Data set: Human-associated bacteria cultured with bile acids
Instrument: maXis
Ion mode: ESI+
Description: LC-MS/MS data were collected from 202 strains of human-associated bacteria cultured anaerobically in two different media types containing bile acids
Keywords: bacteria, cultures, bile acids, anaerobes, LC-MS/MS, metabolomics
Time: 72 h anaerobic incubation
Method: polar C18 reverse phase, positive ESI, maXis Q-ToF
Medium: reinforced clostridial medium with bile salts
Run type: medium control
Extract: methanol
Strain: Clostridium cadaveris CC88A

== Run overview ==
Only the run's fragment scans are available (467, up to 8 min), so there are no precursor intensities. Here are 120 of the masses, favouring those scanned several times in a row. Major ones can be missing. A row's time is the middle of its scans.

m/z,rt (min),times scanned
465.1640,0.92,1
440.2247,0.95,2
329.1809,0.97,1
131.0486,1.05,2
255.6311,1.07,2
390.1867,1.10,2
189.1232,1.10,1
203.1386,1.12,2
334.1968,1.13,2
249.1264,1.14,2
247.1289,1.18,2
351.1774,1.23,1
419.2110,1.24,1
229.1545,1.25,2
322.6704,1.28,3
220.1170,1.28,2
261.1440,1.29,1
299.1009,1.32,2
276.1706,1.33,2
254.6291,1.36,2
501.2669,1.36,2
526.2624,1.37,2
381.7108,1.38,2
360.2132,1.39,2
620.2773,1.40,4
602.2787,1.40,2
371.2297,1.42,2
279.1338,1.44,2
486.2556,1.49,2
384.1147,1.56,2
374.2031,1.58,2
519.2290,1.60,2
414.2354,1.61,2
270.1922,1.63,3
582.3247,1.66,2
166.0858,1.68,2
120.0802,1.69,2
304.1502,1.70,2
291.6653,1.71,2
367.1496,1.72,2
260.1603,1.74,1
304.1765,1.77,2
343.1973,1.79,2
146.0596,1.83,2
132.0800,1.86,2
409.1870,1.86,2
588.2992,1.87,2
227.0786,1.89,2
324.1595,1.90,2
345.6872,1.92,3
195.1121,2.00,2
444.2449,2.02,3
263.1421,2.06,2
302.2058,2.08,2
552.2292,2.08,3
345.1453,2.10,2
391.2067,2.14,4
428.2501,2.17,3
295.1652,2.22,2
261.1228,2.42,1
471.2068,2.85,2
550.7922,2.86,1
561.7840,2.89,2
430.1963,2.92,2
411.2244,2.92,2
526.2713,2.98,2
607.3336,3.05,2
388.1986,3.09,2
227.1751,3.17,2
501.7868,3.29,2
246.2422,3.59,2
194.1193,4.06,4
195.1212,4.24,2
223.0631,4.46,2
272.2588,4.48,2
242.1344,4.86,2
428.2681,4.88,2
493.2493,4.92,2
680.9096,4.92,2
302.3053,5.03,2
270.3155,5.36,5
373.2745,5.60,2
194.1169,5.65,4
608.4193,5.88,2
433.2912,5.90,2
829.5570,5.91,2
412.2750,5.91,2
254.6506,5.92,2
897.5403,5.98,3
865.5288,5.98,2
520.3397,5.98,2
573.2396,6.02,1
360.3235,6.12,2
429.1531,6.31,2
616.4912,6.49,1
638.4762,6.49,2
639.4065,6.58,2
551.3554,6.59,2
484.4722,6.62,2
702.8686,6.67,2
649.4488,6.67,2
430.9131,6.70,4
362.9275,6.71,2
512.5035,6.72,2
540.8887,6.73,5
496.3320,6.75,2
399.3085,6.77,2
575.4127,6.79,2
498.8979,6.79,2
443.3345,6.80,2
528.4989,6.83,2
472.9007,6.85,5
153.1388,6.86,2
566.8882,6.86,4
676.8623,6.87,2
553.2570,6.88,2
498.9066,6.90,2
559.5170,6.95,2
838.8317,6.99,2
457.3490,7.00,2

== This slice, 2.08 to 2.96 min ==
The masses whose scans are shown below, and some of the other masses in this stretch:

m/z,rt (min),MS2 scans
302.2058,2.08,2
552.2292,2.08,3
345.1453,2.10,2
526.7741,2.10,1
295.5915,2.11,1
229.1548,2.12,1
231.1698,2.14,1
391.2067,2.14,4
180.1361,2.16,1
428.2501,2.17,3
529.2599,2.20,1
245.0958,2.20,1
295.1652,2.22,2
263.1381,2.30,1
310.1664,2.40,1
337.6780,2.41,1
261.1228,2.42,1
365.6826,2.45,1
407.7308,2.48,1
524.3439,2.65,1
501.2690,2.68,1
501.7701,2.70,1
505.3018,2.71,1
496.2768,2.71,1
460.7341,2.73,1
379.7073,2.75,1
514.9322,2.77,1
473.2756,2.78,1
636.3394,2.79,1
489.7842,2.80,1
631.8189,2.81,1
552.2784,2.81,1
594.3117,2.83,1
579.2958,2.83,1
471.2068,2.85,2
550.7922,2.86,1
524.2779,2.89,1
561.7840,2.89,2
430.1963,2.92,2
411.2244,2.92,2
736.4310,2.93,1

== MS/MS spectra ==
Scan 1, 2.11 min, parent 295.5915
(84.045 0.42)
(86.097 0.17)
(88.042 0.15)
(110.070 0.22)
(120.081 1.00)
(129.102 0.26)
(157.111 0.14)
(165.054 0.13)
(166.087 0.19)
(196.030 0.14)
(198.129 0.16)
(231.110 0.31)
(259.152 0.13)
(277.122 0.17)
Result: Low-mass fragments fit 86.097 C5H12N+, 84.045 C4H6NO+. Commonly read as 86.097 (leucine or isoleucine immonium), 84.045 (glutamate or glutamine fragment), though other structures fit.

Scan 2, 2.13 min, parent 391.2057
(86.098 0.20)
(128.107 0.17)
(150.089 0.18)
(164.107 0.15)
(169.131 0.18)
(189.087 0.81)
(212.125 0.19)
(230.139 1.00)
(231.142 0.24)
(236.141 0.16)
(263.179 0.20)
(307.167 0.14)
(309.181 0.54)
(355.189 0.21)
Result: Best ion formula, uncertain: C17H31N2O8+. A better scan would help confirm this. Estimated probability 0.71.
Assigned peaks: 309.181 = C16H25N2O4+; 236.141 = C14H20O3+•; 230.139 = C11H20NO4+; 189.087 = C7H13N2O4+; 164.107 = C10H14NO+; 128.107 = C7H14NO+

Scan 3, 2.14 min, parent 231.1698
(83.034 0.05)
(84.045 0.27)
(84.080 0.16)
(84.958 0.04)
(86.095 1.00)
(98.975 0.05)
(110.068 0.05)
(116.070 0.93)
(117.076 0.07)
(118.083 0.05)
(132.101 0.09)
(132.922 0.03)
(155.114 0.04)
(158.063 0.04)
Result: Likely formula C11H22N2O3 ([M+H]+, ion C11H23N2O3+). A better scan would help confirm this. Estimated probability 0.71.
Assigned peaks: 86.095 = C5H12N+; 84.080 = C5H10N+; 84.045 = C4H6NO+

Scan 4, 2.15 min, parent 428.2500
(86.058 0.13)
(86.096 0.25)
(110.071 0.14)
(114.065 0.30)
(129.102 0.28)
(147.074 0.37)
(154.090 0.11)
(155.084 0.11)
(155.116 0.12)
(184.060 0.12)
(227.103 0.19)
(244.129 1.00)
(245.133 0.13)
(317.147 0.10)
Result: Likely formula C19H33N5O6 ([M+H]+, ion C19H34N5O6+). Estimated probability 0.90. Class: Polypeptides. A better scan would help confirm this.
Structure candidates for C19H33N5O6 [M+H]+, most likely first: CCC(C)C(NC(=O)C(C)N)C(=O)N1CCCC1C(=O)NC(CCC(N)=O)C(=O)O (in silico) 11%; CC(C)CC(NC(=O)C(C)N)C(=O)N1CCCC1C(=O)NC(CCC(N)=O)C(=O)O (in silico) 7%; not listed 82%
Assigned peaks: 317.147 = C12H21N4O6+; 244.129 = C10H18N3O4+; 227.103 = C10H15N2O4+; 184.060 = C8H10NO4+; 129.102 = C6H13N2O+; 114.065 = C4H8N3O+; 110.071 = C5H8N3+; 86.096 = C5H12N+

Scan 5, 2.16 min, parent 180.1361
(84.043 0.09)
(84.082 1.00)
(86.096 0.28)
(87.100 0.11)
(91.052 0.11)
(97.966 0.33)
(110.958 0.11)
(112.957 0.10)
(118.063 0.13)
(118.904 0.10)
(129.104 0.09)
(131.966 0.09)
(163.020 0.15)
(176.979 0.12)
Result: Low-mass fragments fit 86.096 C5H12N+, 84.082 C5H10N+. Commonly read as 86.096 (leucine or isoleucine immonium), 84.082 (lysine or pipecolate immonium), though other structures fit.

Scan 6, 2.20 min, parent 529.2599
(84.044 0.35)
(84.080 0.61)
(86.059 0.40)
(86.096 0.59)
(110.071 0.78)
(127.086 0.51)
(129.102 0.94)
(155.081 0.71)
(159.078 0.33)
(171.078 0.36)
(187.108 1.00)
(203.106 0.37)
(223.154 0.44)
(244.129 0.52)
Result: Low-mass fragments fit 110.071 C5H8N3+, 86.096 C5H12N+, 86.059 C4H8NO+, 84.044 C4H6NO+. Commonly read as 110.071 (histidine immonium), 86.096 (leucine or isoleucine immonium), 84.044 (glutamate or glutamine fragment), though other structures fit.

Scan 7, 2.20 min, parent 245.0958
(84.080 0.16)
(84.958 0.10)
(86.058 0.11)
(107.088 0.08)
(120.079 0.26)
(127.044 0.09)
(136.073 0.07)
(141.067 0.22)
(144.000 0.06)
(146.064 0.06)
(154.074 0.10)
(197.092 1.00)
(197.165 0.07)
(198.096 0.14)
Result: Best ion formula, uncertain: C10H17N2O3S+. Estimated probability 0.53.
Assigned peaks: 197.092 = C9H13N2O3+ (loss of CH4S); 154.074 = C7H10N2O2+•; 146.064 = C6H12NOS+ (loss of C4H5NO2); 84.080 = C5H10N+

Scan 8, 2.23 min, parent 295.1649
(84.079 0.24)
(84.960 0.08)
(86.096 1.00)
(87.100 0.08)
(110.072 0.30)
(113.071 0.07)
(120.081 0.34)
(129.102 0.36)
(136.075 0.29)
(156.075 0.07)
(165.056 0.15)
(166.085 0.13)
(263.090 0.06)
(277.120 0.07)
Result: [M+H]+ of C15H22N2O4; a weak lead is H-Leu-Tyr-OH, CC(C)CC(N)C(=O)NC(Cc1ccc(O)cc1)C(=O)O or something close to it. Estimated probability 0.56. Class: Carboxylic acids and derivatives.
Structure candidates for C15H22N2O4 [M+H]+, most likely first: H-Leu-Tyr-OH, CC(C)CC(N)C(=O)NC(Cc1ccc(O)cc1)C(=O)O 14%; not listed 86%
Assigned peaks: 166.085 = C9H12NO2+; 165.056 = C12H7N+•; 136.075 = C8H10NO+; 129.102 = C6H13N2O+; 120.081 = C8H10N+; 113.071 = C5H9N2O+; 86.096 = C5H12N+

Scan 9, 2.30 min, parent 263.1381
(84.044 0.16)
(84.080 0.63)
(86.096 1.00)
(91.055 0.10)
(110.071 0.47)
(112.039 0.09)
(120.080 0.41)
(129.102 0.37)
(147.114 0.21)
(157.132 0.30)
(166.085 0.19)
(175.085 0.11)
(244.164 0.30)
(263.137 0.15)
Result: Best ion formula, uncertain: C14H19N2O3+. A better scan would help confirm this. Estimated probability 0.89.
Assigned peaks: 263.137 = C14H19N2O3+ (precursor); 147.114 = C6H15N2O2+; 129.102 = C6H13N2O+; 112.039 = C5H6NO2+; 91.055 = C7H7+; 86.096 = C5H12N+; 84.080 = C5H10N+; 84.044 = C4H6NO+

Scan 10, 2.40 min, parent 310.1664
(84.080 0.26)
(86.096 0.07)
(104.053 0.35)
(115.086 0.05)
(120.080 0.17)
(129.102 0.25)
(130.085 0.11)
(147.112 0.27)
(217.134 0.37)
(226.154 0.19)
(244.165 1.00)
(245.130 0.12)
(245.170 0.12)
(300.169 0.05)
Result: Low-mass fragments fit 120.080 C8H10N+, 86.096 C5H12N+, 84.080 C5H10N+. Commonly read as 120.080 (phenylalanine immonium), 84.080 (lysine or pipecolate immonium), though other structures fit.

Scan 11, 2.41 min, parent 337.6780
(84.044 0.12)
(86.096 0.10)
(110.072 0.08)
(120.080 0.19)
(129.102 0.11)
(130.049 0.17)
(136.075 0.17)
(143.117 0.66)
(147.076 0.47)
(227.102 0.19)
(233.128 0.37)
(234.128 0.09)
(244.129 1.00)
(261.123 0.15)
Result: Low-mass fragments fit 130.049 C5H8NO3+, 86.096 C5H12N+, 84.044 C4H6NO+.

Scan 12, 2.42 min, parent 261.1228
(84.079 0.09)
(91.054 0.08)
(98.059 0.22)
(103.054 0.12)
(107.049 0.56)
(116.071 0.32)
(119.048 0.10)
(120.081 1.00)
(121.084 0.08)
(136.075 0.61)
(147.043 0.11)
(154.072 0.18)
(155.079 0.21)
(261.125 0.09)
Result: [M+H]+ of C14H16N2O3; probably cyclo(tyrosyl-prolyl), O=C1NC(Cc2ccc(O)cc2)C(=O)N2CCCC12 or a near isomer. Estimated probability 0.86. Class: Carboxylic acids and derivatives.
Assigned peaks: 261.125 = C14H17N2O3+ (precursor); 147.043 = C9H7O2+; 136.075 = C8H10NO+; 120.081 = C8H10N+; 119.048 = C8H7O+; 116.071 = C5H10NO2+; 107.049 = C7H7O+; 103.054 = C8H7+; 98.059 = C5H8NO+; 91.054 = C7H7+

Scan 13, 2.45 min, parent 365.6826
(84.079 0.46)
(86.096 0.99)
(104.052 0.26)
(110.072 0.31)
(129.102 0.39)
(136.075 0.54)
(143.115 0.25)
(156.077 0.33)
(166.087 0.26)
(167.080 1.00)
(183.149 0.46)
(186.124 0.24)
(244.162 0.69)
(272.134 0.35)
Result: Low-mass fragments fit 86.096 C5H12N+. Commonly read as 86.096 (leucine or isoleucine immonium), though other structures fit.

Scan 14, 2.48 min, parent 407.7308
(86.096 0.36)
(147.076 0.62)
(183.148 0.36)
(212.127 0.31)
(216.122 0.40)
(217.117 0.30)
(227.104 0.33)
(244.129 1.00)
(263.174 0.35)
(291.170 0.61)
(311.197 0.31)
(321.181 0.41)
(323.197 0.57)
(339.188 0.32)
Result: Low-mass fragments fit 147.076 C5H11N2O3+, 86.096 C5H12N+. Commonly read as 86.096 (leucine or isoleucine immonium), though other structures fit.

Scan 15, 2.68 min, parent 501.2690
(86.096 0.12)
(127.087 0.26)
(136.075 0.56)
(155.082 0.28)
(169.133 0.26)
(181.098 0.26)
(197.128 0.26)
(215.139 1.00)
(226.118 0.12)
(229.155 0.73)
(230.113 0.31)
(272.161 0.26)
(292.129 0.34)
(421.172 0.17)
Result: Low-mass fragments fit 86.096 C5H12N+.

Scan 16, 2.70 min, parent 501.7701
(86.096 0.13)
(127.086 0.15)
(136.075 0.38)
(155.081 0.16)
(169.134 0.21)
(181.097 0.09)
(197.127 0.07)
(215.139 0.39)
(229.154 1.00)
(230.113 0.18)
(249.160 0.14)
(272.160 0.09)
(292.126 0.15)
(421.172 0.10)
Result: Low-mass fragments fit 169.134 C9H17N2O+, 86.096 C5H12N+.

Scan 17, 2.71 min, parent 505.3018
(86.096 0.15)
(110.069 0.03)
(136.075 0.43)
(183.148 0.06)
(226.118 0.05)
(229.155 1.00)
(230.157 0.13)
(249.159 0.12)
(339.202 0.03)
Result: [M+H]+ of C26H40N4O6; a weak lead is CCC(C)C(NC(=O)C1CCCN1C(=O)C(NC(=O)C(N)Cc1ccc(O)cc1)C(C)CC)C(=O)O or something close to it. Estimated probability 0.53.
Structure candidates for C26H40N4O6 [M+H]+, most likely first: CCC(C)C(NC(=O)C1CCCN1C(=O)C(NC(=O)C(N)Cc1ccc(O)cc1)C(C)CC)C(=O)O 38%; CCC(C)C(NC(=O)C1CCCN1C(=O)C(CC(C)C)NC(=O)C(N)Cc1ccc(O)cc1)C(=O)O (in silico) 3%; CCC(C)C(NC(=O)C(N)Cc1ccc(O)cc1)C(=O)N1CCCC1C(=O)NC(CC(C)C)C(=O)O (in silico) 3%; not listed 56%
Assigned peaks: 249.159 = C14H21N2O2+; 229.155 = C11H21N2O3+; 226.118 = C10H16N3O3+; 183.148 = C10H19N2O+; 136.075 = C8H10NO+; 86.096 = C5H12N+

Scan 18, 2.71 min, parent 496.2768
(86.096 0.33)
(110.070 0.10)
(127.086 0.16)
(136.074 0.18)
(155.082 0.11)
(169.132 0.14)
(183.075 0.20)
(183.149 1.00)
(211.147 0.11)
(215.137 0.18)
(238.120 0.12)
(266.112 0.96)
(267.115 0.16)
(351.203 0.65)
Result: Likely formula C23H37N5O7 ([M+H]+, ion C23H38N5O7+). Estimated probability 0.77.
Structure candidates for C23H37N5O7 [M+H]+, most likely first: CCC(C)C(NC(=O)C1CCCN1C(=O)CNC(=O)C1CCC(=O)N1)C(=O)NC(C(=O)O)C(C)C (in silico) 9%; CC(C)CC(NC(=O)C1CCCN1C(=O)CNC(=O)C1CCC(=O)N1)C(=O)NC(C(=O)O)C(C)C (in silico) 3%; not listed 88%
Assigned peaks: 351.203 = C17H27N4O4+; 266.112 = C12H16N3O4+; 211.147 = C16H19+; 183.149 = C10H19N2O+; 155.082 = C7H11N2O2+; 136.074 = C6H8N4+•; 127.086 = C6H11N2O+; 110.070 = C5H8N3+; 86.096 = C5H12N+

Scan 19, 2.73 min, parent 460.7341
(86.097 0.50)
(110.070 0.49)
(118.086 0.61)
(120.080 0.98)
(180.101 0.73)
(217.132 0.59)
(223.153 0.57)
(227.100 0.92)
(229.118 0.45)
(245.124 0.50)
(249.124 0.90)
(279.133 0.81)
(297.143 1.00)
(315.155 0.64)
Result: Low-mass fragments fit 120.080 C8H10N+, 118.086 C5H12NO2+, 86.097 C5H12N+. Commonly read as 120.080 (phenylalanine immonium), 86.097 (leucine or isoleucine immonium), though other structures fit.

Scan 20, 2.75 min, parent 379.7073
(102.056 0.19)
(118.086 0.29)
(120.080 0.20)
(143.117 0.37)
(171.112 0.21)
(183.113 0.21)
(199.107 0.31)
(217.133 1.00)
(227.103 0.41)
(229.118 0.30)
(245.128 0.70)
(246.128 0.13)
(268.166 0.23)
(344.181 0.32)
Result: Low-mass fragments fit 118.086 C5H12NO2+, 102.056 C4H8NO2+.

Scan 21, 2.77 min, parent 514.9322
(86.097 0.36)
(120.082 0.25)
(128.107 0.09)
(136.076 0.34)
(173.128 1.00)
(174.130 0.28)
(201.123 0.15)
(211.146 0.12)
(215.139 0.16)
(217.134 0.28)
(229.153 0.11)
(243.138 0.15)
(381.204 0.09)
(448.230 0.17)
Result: Low-mass fragments fit 86.097 C5H12N+. Commonly read as 86.097 (leucine or isoleucine immonium), though other structures fit.

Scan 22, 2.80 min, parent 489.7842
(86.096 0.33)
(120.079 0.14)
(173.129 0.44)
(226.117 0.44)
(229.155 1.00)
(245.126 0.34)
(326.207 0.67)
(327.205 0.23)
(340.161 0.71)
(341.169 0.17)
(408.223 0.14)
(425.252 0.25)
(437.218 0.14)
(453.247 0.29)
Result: Low-mass fragments fit 86.096 C5H12N+. Commonly read as 86.096 (leucine or isoleucine immonium), though other structures fit.

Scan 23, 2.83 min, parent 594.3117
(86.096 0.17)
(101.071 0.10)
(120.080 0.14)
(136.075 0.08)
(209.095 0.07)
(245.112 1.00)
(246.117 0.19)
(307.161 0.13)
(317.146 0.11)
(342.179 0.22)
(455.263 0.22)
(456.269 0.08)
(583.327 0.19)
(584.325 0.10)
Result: Low-mass fragments fit 101.071 C4H9N2O+, 86.096 C5H12N+. Commonly read as 86.096 (leucine or isoleucine immonium), though other structures fit.

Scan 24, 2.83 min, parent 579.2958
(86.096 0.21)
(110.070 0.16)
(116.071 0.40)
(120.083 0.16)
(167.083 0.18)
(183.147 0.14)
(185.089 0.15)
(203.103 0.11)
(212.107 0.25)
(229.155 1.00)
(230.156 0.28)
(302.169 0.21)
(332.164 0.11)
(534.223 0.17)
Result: Low-mass fragments fit 116.071 C5H10NO2+, 86.096 C5H12N+. Commonly read as 86.096 (leucine or isoleucine immonium), though other structures fit.

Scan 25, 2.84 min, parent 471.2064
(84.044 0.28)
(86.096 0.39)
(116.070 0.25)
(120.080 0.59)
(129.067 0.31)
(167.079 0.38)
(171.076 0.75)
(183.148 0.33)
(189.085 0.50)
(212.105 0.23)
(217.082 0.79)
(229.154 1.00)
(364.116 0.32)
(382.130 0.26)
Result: Low-mass fragments fit 171.076 C7H11N2O3+, 120.080 C8H10N+, 116.070 C5H10NO2+, 86.096 C5H12N+, 84.044 C4H6NO+. Commonly read as 120.080 (phenylalanine immonium), 86.096 (leucine or isoleucine immonium), 84.044 (glutamate or glutamine fragment), though other structures fit.

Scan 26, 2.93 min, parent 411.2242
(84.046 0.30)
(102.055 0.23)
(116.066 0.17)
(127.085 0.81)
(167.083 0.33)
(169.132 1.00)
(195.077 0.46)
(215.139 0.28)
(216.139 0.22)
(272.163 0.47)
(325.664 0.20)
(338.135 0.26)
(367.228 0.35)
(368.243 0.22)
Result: Best ion formula, uncertain: C19H31N4O6+. A better scan would help confirm this.

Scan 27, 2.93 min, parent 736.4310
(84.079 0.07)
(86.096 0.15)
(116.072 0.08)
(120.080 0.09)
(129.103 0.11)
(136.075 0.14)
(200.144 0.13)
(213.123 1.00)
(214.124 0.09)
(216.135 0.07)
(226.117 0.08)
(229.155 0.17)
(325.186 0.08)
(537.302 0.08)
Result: Low-mass fragments fit 129.103 C6H13N2O+, 120.080 C8H10N+, 86.096 C5H12N+. Commonly read as 86.096 (leucine or isoleucine immonium), though other structures fit.

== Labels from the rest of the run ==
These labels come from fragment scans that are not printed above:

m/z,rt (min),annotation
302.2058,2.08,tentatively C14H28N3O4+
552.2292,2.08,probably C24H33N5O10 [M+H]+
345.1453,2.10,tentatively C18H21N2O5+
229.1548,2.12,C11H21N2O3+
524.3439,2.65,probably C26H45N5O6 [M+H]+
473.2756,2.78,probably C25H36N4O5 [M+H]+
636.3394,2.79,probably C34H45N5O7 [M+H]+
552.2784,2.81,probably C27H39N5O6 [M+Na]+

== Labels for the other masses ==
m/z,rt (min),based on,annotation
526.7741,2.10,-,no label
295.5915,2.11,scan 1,no label
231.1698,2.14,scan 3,probably C11H22N2O3 [M+H]+
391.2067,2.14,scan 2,tentatively C17H31N2O8+
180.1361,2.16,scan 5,no label
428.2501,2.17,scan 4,probably C19H33N5O6 [M+H]+
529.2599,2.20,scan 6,no label
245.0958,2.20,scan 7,tentatively C10H17N2O3S+
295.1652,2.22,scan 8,"tentatively H-Leu-Tyr-OH or an isomer, C15H22N2O4 [M+H]+"
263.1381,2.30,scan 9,tentatively C14H19N2O3+
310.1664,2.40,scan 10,no label
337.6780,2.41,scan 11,no label
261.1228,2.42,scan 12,"likely cyclo(tyrosyl-prolyl) or an isomer, C14H16N2O3 [M+H]+"
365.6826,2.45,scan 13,no label
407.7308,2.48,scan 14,no label
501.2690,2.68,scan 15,no label
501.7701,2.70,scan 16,no label
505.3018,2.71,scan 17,"tentatively CCC(C)C(NC(=O)C1CCCN1C(=O)C(NC(=O)C(N)Cc1ccc(O)cc1)C(C)CC)C(=O)O or an isomer, C26H40N4O6 [M+H]+"
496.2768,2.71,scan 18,probably C23H37N5O7 [M+H]+
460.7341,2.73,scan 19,no label
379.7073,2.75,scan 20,no label
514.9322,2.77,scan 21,no label
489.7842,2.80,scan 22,no label
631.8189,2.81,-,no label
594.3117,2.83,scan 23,no label
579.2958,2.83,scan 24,no label
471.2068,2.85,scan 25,no label
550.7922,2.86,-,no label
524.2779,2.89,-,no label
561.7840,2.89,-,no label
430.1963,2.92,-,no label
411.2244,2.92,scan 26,tentatively C19H31N4O6+
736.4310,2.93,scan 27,no label